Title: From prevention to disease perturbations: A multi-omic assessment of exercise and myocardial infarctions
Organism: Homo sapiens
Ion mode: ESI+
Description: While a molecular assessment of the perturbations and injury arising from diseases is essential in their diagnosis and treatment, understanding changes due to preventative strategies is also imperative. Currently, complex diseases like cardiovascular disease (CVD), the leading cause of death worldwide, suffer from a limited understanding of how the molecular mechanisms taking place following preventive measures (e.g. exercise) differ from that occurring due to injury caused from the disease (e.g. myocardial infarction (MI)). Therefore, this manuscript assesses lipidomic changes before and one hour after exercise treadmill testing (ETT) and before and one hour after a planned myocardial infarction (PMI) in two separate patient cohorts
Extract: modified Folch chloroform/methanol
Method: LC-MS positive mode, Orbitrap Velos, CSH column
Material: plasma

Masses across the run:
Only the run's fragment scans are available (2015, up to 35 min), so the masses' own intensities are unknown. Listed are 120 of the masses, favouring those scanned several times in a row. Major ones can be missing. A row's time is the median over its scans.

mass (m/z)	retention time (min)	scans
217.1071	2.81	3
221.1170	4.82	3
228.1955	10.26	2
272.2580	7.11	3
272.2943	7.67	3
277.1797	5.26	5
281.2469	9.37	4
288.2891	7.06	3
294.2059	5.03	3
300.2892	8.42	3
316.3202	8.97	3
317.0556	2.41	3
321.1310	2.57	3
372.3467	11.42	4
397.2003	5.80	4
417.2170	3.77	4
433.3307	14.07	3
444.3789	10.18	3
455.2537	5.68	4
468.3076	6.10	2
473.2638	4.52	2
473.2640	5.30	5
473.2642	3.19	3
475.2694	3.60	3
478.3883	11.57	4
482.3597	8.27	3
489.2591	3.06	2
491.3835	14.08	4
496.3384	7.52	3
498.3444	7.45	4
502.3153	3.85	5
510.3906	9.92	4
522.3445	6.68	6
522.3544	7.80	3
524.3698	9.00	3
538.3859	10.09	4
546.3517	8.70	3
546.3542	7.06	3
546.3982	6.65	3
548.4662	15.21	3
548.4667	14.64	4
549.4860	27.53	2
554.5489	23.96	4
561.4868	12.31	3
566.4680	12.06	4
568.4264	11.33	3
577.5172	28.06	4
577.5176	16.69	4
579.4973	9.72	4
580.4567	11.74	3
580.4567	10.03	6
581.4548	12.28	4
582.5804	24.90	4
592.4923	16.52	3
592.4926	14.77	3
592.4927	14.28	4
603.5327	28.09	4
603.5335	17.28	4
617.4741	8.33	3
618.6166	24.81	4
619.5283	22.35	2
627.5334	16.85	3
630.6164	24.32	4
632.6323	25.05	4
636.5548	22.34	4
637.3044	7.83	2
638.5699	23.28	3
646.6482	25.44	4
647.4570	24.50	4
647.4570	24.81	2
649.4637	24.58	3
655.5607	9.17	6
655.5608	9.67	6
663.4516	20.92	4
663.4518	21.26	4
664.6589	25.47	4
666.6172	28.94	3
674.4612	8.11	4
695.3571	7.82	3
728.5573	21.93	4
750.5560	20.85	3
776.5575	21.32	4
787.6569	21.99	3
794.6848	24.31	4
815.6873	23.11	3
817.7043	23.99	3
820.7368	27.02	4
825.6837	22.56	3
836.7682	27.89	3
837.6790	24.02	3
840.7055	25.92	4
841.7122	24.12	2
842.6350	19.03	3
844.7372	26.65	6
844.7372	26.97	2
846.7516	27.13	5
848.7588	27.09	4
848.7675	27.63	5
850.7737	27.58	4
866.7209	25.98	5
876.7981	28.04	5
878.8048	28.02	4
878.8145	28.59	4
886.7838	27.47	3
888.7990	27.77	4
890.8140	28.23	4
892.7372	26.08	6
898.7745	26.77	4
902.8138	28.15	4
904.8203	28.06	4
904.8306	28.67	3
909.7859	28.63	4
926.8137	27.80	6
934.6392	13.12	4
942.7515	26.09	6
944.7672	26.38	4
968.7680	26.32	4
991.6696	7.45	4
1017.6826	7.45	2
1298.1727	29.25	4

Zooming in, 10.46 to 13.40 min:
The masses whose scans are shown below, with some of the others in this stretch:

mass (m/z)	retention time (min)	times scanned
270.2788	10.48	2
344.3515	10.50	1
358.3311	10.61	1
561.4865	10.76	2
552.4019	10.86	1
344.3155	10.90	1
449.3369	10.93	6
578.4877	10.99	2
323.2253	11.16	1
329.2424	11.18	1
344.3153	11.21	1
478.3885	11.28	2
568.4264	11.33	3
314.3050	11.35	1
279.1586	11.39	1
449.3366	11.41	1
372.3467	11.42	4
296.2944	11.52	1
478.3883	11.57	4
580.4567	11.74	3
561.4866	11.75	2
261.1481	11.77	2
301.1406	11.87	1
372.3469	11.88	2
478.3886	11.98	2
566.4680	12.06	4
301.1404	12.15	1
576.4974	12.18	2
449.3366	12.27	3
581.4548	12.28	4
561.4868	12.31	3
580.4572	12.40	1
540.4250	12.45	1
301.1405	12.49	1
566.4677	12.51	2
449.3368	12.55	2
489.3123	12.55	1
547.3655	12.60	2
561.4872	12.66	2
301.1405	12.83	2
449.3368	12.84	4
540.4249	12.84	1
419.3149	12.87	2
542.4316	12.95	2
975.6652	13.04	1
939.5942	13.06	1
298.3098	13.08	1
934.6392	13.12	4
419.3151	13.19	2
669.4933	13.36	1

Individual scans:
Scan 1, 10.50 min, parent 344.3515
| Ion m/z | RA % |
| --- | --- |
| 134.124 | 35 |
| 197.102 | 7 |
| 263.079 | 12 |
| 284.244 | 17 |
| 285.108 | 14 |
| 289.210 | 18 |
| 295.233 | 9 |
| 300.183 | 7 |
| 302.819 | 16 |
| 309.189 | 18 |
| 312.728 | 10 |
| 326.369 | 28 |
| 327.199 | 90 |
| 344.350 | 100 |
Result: Best ion formula, uncertain: C21H46NO2+. This scan alone may not settle the call. Some main peaks are unassigned, so the spectrum may be mixed.

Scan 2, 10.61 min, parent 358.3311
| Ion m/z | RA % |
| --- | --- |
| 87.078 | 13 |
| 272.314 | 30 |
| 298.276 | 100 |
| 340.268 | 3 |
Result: Best ion formula, uncertain: C21H44NO3+.

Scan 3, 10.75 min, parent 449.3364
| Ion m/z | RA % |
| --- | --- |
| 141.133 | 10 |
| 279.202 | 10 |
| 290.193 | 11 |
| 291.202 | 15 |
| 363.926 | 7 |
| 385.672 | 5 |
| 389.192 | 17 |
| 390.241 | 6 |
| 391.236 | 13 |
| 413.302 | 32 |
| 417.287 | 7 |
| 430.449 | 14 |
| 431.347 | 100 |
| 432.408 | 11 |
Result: Best ion formula, uncertain: C26H45N2O4+. This scan alone may not settle the call. Some main peaks are unassigned, so the spectrum may be mixed.

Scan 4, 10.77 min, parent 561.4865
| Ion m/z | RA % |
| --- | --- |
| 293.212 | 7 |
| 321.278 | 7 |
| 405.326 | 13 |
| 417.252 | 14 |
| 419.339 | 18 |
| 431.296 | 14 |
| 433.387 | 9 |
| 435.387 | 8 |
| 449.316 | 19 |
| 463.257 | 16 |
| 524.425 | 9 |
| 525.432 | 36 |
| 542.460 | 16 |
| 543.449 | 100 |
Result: Ion formula C36H65O4+; adduct and structure open. This scan alone may not settle the call. Some main peaks are unassigned, so the spectrum may be mixed.

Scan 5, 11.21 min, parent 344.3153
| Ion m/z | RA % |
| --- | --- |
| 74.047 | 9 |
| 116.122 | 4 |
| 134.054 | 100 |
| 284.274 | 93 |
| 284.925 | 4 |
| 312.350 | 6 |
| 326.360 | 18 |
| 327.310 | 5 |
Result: Best ion formula, uncertain: C20H42NO3+.

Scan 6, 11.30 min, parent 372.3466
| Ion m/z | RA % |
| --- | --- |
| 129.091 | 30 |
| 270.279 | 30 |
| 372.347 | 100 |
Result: Ion formula C22H46NO3+; adduct and structure open. This scan alone may not settle the call.
Assigned peaks:
m/z 372.347 C22H46NO3+ precursor
m/z 270.279 C17H36NO+
m/z 129.091 C7H13O2+

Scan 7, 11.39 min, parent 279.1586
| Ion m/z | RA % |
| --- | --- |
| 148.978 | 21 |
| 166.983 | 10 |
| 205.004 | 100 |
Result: Ion formula C16H23O4+; adduct and structure open. This scan alone may not settle the call. Some main peaks are unassigned, so the spectrum may be mixed.

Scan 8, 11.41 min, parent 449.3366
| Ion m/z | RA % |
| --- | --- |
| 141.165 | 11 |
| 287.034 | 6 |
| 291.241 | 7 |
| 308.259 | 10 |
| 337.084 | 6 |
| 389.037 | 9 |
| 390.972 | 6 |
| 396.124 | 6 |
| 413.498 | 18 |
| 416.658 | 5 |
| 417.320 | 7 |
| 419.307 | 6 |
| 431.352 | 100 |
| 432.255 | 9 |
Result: Best ion formula, uncertain: C26H45N2O4+. This scan alone may not settle the call. Some main peaks are unassigned, so the spectrum may be mixed.

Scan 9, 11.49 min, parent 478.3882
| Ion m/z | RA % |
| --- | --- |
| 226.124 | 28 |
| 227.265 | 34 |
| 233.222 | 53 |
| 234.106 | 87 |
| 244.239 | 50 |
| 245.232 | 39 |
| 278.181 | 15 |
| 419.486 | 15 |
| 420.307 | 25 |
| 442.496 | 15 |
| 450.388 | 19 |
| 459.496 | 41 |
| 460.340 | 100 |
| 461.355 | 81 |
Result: Best ion formula, uncertain: C29H52NO4+. This scan alone may not settle the call.

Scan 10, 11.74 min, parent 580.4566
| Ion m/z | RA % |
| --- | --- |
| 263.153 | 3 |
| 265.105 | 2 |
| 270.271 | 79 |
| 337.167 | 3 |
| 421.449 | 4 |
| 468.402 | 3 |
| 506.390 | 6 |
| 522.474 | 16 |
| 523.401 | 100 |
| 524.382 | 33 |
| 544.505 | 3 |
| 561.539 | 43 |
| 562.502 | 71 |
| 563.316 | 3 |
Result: Best ion formula, uncertain: C34H62NO6+. This scan alone may not settle the call. Some main peaks are unassigned, so the spectrum may be mixed.

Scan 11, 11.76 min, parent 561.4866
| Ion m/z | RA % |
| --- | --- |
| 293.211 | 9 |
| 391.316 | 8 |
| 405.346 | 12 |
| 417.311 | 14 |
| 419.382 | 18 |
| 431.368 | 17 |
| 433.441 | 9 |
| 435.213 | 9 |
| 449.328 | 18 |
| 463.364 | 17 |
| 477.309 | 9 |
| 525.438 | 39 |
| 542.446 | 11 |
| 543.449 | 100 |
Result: Ion formula C36H65O4+; adduct and structure open. This scan alone may not settle the call. Some main peaks are unassigned, so the spectrum may be mixed.

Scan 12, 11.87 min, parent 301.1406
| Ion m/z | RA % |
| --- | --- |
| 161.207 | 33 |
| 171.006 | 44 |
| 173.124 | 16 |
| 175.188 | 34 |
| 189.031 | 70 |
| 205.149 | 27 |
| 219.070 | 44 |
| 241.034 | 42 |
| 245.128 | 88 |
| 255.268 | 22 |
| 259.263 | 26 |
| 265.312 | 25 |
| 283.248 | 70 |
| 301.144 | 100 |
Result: Ion formula C16H22NaO4+; adduct and structure open. This scan alone may not settle the call.

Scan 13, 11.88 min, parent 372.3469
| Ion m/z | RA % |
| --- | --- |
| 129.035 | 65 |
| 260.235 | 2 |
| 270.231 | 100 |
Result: Best ion formula, uncertain: C22H46NO3+. This scan alone may not settle the call. Some main peaks are unassigned, so the spectrum may be mixed.

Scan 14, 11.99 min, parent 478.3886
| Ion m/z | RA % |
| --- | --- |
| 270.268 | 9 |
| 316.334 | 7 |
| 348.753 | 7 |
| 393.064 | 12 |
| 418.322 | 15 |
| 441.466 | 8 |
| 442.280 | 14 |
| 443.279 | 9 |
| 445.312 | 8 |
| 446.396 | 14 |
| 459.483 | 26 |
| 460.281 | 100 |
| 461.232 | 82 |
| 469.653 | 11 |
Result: Best ion formula, uncertain: C29H52NO4+. This scan alone may not settle the call. Some main peaks are unassigned, so the spectrum may be mixed.

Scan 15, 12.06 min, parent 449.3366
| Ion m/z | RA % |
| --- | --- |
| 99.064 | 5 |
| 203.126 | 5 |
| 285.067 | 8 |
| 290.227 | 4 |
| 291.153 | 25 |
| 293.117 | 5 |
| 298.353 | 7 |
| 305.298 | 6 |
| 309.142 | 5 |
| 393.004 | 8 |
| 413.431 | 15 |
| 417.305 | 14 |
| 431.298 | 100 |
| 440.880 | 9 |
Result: Best ion formula, uncertain: C26H45N2O4+. This scan alone may not settle the call. Some main peaks are unassigned, so the spectrum may be mixed.

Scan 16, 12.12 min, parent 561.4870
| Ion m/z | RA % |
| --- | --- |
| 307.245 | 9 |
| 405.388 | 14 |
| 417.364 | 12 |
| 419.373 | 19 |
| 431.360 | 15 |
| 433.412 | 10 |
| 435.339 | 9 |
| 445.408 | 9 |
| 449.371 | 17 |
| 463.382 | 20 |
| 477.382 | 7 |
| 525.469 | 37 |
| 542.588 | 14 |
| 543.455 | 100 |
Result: Ion formula C36H65O4+; adduct and structure open. This scan alone may not settle the call. Some main peaks are unassigned, so the spectrum may be mixed.

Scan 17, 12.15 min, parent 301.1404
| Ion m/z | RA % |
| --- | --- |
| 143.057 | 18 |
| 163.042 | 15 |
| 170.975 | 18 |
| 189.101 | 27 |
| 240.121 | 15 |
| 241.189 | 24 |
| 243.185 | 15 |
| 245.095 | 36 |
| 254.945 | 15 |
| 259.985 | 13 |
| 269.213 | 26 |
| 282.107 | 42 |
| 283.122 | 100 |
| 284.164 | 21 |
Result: Ion formula C16H22NaO4+; adduct and structure open. This ion alone may not settle the call.

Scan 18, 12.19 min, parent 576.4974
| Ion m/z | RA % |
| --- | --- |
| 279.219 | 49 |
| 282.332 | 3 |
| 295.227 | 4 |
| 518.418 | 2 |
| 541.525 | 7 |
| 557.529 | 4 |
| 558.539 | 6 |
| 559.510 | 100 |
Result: Ion formula C36H66NO4+; adduct and structure open. This scan alone may not settle the call. Some main peaks are unassigned, so the spectrum may be mixed.

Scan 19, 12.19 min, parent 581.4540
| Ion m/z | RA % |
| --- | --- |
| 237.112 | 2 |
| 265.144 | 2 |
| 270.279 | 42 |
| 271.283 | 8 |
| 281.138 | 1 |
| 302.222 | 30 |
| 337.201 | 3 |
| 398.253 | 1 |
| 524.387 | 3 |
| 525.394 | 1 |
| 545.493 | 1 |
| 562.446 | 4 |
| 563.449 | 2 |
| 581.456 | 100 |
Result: Best ion formula, uncertain: C36H62NaO4+. This ion alone may not settle the call.

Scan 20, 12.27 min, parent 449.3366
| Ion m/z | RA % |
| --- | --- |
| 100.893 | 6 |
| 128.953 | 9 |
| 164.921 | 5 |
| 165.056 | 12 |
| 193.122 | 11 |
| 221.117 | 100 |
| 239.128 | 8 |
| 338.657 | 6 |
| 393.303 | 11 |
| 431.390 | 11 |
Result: Best ion formula, uncertain: C26H45N2O4+.
Assigned peaks:
m/z 239.128 C13H19O4+
m/z 221.117 C13H17O3+
m/z 193.122 C12H17O2+
Ranked candidates for C26H41NO4 [M+NH4]+:
CCCCOC(=O)c1cc(C(C)NC(=O)CCC2CCCCC2)ccc1OCCCC, p=9%
not listed, p=91%

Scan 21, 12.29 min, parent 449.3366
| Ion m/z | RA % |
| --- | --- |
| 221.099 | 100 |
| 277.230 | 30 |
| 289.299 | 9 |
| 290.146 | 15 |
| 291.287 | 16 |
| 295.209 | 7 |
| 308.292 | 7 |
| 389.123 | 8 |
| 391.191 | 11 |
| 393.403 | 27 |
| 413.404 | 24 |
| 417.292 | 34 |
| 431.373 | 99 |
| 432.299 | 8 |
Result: Best ion formula, uncertain: C26H45N2O4+. This scan alone may not settle the call. Some main peaks are unassigned, so the spectrum may be mixed.

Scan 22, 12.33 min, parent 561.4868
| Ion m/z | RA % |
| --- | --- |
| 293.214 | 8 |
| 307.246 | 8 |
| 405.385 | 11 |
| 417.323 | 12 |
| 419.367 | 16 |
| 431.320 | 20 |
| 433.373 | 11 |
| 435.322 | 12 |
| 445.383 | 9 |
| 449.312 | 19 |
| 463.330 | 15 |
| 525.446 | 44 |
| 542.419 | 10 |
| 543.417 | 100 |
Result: Ion formula C36H65O4+; adduct and structure open. This scan alone may not settle the call. Some main peaks are unassigned, so the spectrum may be mixed.

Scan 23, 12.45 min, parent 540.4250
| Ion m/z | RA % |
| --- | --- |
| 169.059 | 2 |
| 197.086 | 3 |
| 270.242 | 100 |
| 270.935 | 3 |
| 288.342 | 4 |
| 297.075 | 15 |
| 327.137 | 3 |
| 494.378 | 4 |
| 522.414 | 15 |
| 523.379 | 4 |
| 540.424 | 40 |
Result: Ion formula C31H58NO6+; adduct and structure open.
Assigned peaks:
m/z 540.424 C31H58NO6+ precursor
m/z 522.414 C31H56NO5+ (loss of H2O)
m/z 270.242 C16H32NO2+

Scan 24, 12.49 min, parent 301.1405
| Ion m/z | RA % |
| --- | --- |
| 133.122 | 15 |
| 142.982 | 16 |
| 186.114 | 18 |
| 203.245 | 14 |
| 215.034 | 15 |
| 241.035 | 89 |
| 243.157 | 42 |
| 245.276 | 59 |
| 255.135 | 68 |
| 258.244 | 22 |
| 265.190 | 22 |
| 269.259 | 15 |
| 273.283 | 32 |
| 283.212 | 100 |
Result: Best ion formula, uncertain: C16H22NaO4+. This scan alone may not settle the call.

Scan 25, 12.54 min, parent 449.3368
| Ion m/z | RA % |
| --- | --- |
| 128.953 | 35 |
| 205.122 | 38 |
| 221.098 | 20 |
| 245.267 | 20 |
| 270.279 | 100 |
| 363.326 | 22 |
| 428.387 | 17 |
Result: Best ion formula, uncertain: C26H45N2O4+.
Assigned peaks:
m/z 363.326 C24H43O2+ (loss of C2H2N2O2)
m/z 270.279 C17H36NO+
m/z 205.122 C13H17O2+
Ranked candidates for C26H41NO4 [M+NH4]+:
CC=C(CCCCCCCCCCC1(C)CCc2c(C)c(O)c(C)c(C)c2O1)[N+](=O)[O-], p=11%
Cc1c(C)c2c(c(C)c1O)CCC(C)(CCCCCCCCCCCC=C[N+](=O)[O-])O2, p=5%
CCCCCCCCCC(=CCCC1(C)CCc2c(C)c(O)c(C)c(C)c2O1)[N+](=O)[O-], p=4%
CCCCC(=CCCCCCCCC1(C)CCc2c(C)c(O)c(C)c(C)c2O1)[N+](=O)[O-], p=3%
CCCCCCCCCC=C(CCC1(C)CCc2c(C)c(O)c(C)c(C)c2O1)[N+](=O)[O-], p=3%
not listed, p=74%

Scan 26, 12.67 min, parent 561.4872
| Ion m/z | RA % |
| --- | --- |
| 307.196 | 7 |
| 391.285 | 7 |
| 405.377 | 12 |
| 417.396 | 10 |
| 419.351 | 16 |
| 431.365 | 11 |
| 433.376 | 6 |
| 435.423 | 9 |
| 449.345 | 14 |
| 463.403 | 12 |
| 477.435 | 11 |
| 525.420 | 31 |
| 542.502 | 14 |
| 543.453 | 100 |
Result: Ion formula C36H65O4+; adduct and structure open. This scan alone may not settle the call. Some main peaks are unassigned, so the spectrum may be mixed.

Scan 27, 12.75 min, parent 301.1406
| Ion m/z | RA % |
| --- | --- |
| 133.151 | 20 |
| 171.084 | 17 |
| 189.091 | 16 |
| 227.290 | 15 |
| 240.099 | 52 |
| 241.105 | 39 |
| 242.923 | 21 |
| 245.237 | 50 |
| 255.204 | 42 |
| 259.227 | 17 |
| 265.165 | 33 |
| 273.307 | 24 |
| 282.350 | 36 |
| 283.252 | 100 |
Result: Best ion formula, uncertain: C16H22NaO4+. This scan alone may not settle the call.

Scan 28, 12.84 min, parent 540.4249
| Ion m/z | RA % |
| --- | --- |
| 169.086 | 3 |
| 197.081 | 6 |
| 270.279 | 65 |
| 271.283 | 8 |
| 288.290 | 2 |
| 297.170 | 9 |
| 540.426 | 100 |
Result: Best ion formula, uncertain: C31H58NO6+. This scan alone may not settle the call.
Assigned peaks:
m/z 540.426 C31H58NO6+ precursor
m/z 297.170 C16H25O5+
m/z 270.279 C17H36NO+
m/z 197.081 C10H13O4+

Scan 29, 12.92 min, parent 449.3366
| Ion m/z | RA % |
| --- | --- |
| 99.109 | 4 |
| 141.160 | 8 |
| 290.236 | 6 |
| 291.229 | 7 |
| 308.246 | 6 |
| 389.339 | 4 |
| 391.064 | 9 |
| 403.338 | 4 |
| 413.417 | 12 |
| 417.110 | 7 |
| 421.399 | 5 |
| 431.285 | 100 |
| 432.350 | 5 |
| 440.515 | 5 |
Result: Best ion formula, uncertain: C26H45N2O4+. This scan alone may not settle the call. Some main peaks are unassigned, so the spectrum may be mixed.

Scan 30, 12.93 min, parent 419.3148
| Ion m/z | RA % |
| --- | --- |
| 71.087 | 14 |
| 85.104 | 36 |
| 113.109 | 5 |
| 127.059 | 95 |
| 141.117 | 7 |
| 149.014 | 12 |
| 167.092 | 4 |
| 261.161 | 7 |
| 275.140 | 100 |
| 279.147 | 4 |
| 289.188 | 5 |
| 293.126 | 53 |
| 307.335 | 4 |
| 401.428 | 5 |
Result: Best ion formula, uncertain: C26H43O4+. This scan alone may not settle the call. Some main peaks are unassigned, so the spectrum may be mixed.

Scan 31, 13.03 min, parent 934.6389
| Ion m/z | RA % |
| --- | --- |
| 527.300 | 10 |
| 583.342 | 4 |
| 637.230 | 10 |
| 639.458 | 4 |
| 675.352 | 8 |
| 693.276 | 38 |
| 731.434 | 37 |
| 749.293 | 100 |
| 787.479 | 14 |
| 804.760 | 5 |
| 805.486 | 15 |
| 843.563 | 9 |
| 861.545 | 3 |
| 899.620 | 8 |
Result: Best ion formula, uncertain: C56H88NO10+. This scan alone may not settle the call. Some main peaks are unassigned, so the spectrum may be mixed.

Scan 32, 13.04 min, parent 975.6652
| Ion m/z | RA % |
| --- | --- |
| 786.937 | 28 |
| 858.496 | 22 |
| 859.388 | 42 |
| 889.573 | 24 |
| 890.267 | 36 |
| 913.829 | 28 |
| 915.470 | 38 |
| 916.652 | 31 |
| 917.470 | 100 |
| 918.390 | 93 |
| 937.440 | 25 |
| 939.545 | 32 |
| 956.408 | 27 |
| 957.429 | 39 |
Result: Best ion formula, uncertain: C58H91N2O10+. This ion alone may not settle the call. Some main peaks are unassigned, so the spectrum may be mixed.

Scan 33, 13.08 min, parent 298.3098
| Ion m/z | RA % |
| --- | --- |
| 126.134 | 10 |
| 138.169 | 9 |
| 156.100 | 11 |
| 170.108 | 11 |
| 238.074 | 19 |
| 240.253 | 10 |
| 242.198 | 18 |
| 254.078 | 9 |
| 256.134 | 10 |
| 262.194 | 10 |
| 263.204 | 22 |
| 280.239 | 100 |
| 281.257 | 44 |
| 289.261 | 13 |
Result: Best ion formula, uncertain: C19H40NO+. Some main peaks are unassigned, so the spectrum may be mixed.

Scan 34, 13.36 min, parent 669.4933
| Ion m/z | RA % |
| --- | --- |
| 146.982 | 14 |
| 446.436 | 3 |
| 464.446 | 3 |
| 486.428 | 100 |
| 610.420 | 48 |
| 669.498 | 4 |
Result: A weak lead: SM 30:1;O2, C35H71N2O6P, [M+Na]+.
Assigned peaks:
m/z 669.498 C35H71N2NaO6P+ precursor
m/z 610.420 C32H62NNaO6P+ (loss of C3H9N)
m/z 486.428 C30H57NNaO2+
m/z 146.982 C2H5NaO4P+

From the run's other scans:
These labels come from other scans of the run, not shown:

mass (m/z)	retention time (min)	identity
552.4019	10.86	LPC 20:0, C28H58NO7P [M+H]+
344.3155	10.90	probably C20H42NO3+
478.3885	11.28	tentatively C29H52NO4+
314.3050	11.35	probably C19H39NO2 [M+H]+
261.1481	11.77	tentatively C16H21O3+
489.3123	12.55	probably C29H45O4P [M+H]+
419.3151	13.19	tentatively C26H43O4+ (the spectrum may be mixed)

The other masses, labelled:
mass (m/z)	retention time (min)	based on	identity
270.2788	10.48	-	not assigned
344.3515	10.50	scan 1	tentatively C21H46NO2+ (the spectrum may be mixed)
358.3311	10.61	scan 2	tentatively C21H44NO3+
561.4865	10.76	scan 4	probably C36H65O4+ (the spectrum may be mixed)
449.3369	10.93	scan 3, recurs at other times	tentatively C26H45N2O4+ (the spectrum may be mixed) (perhaps background, or a peak's tail)
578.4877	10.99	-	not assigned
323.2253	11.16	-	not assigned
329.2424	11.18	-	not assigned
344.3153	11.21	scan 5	tentatively C20H42NO3+
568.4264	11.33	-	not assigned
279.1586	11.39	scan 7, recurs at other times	probably C16H23O4+ (the spectrum may be mixed) (perhaps background, or a peak's tail)
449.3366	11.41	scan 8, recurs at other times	tentatively C26H45N2O4+ (the spectrum may be mixed) (perhaps background, or a peak's tail)
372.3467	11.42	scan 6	probably C22H46NO3+
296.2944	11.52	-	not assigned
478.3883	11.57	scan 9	tentatively C29H52NO4+
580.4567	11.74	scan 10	tentatively C34H62NO6+ (the spectrum may be mixed)
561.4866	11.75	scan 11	probably C36H65O4+ (the spectrum may be mixed)
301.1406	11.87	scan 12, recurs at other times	probably C16H22NaO4+ (perhaps background, or a peak's tail)
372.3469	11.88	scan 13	tentatively C22H46NO3+ (the spectrum may be mixed)
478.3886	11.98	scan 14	tentatively C29H52NO4+ (the spectrum may be mixed)
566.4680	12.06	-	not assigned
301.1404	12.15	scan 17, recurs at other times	probably C16H22NaO4+ (perhaps background, or a peak's tail)
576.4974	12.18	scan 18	probably C36H66NO4+ (the spectrum may be mixed)
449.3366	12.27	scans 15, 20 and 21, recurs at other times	tentatively C26H45N2O4+ (the spectrum may be mixed) (perhaps background, or a peak's tail)
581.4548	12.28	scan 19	tentatively C36H62NaO4+
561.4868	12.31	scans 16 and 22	probably C36H65O4+ (the spectrum may be mixed)
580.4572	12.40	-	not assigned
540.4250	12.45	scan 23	C31H58NO6+
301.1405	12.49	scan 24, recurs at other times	tentatively C16H22NaO4+ (perhaps background, or a peak's tail)
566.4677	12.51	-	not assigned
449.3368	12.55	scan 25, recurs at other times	tentatively C26H45N2O4+ (perhaps background, or a peak's tail)
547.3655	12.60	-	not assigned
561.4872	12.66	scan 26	probably C36H65O4+ (the spectrum may be mixed)
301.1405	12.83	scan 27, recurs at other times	tentatively C16H22NaO4+ (perhaps background, or a peak's tail)
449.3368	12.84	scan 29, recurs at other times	tentatively C26H45N2O4+ (the spectrum may be mixed) (perhaps background, or a peak's tail)
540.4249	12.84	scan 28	tentatively C31H58NO6+
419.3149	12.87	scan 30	tentatively C26H43O4+ (the spectrum may be mixed)
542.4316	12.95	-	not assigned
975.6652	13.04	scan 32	tentatively C58H91N2O10+ (the spectrum may be mixed)
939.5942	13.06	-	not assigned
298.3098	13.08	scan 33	tentatively C19H40NO+ (the spectrum may be mixed)
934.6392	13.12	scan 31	tentatively C56H88NO10+ (the spectrum may be mixed)
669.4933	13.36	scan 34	tentatively SM 30:1;O2, C35H71N2O6P [M+Na]+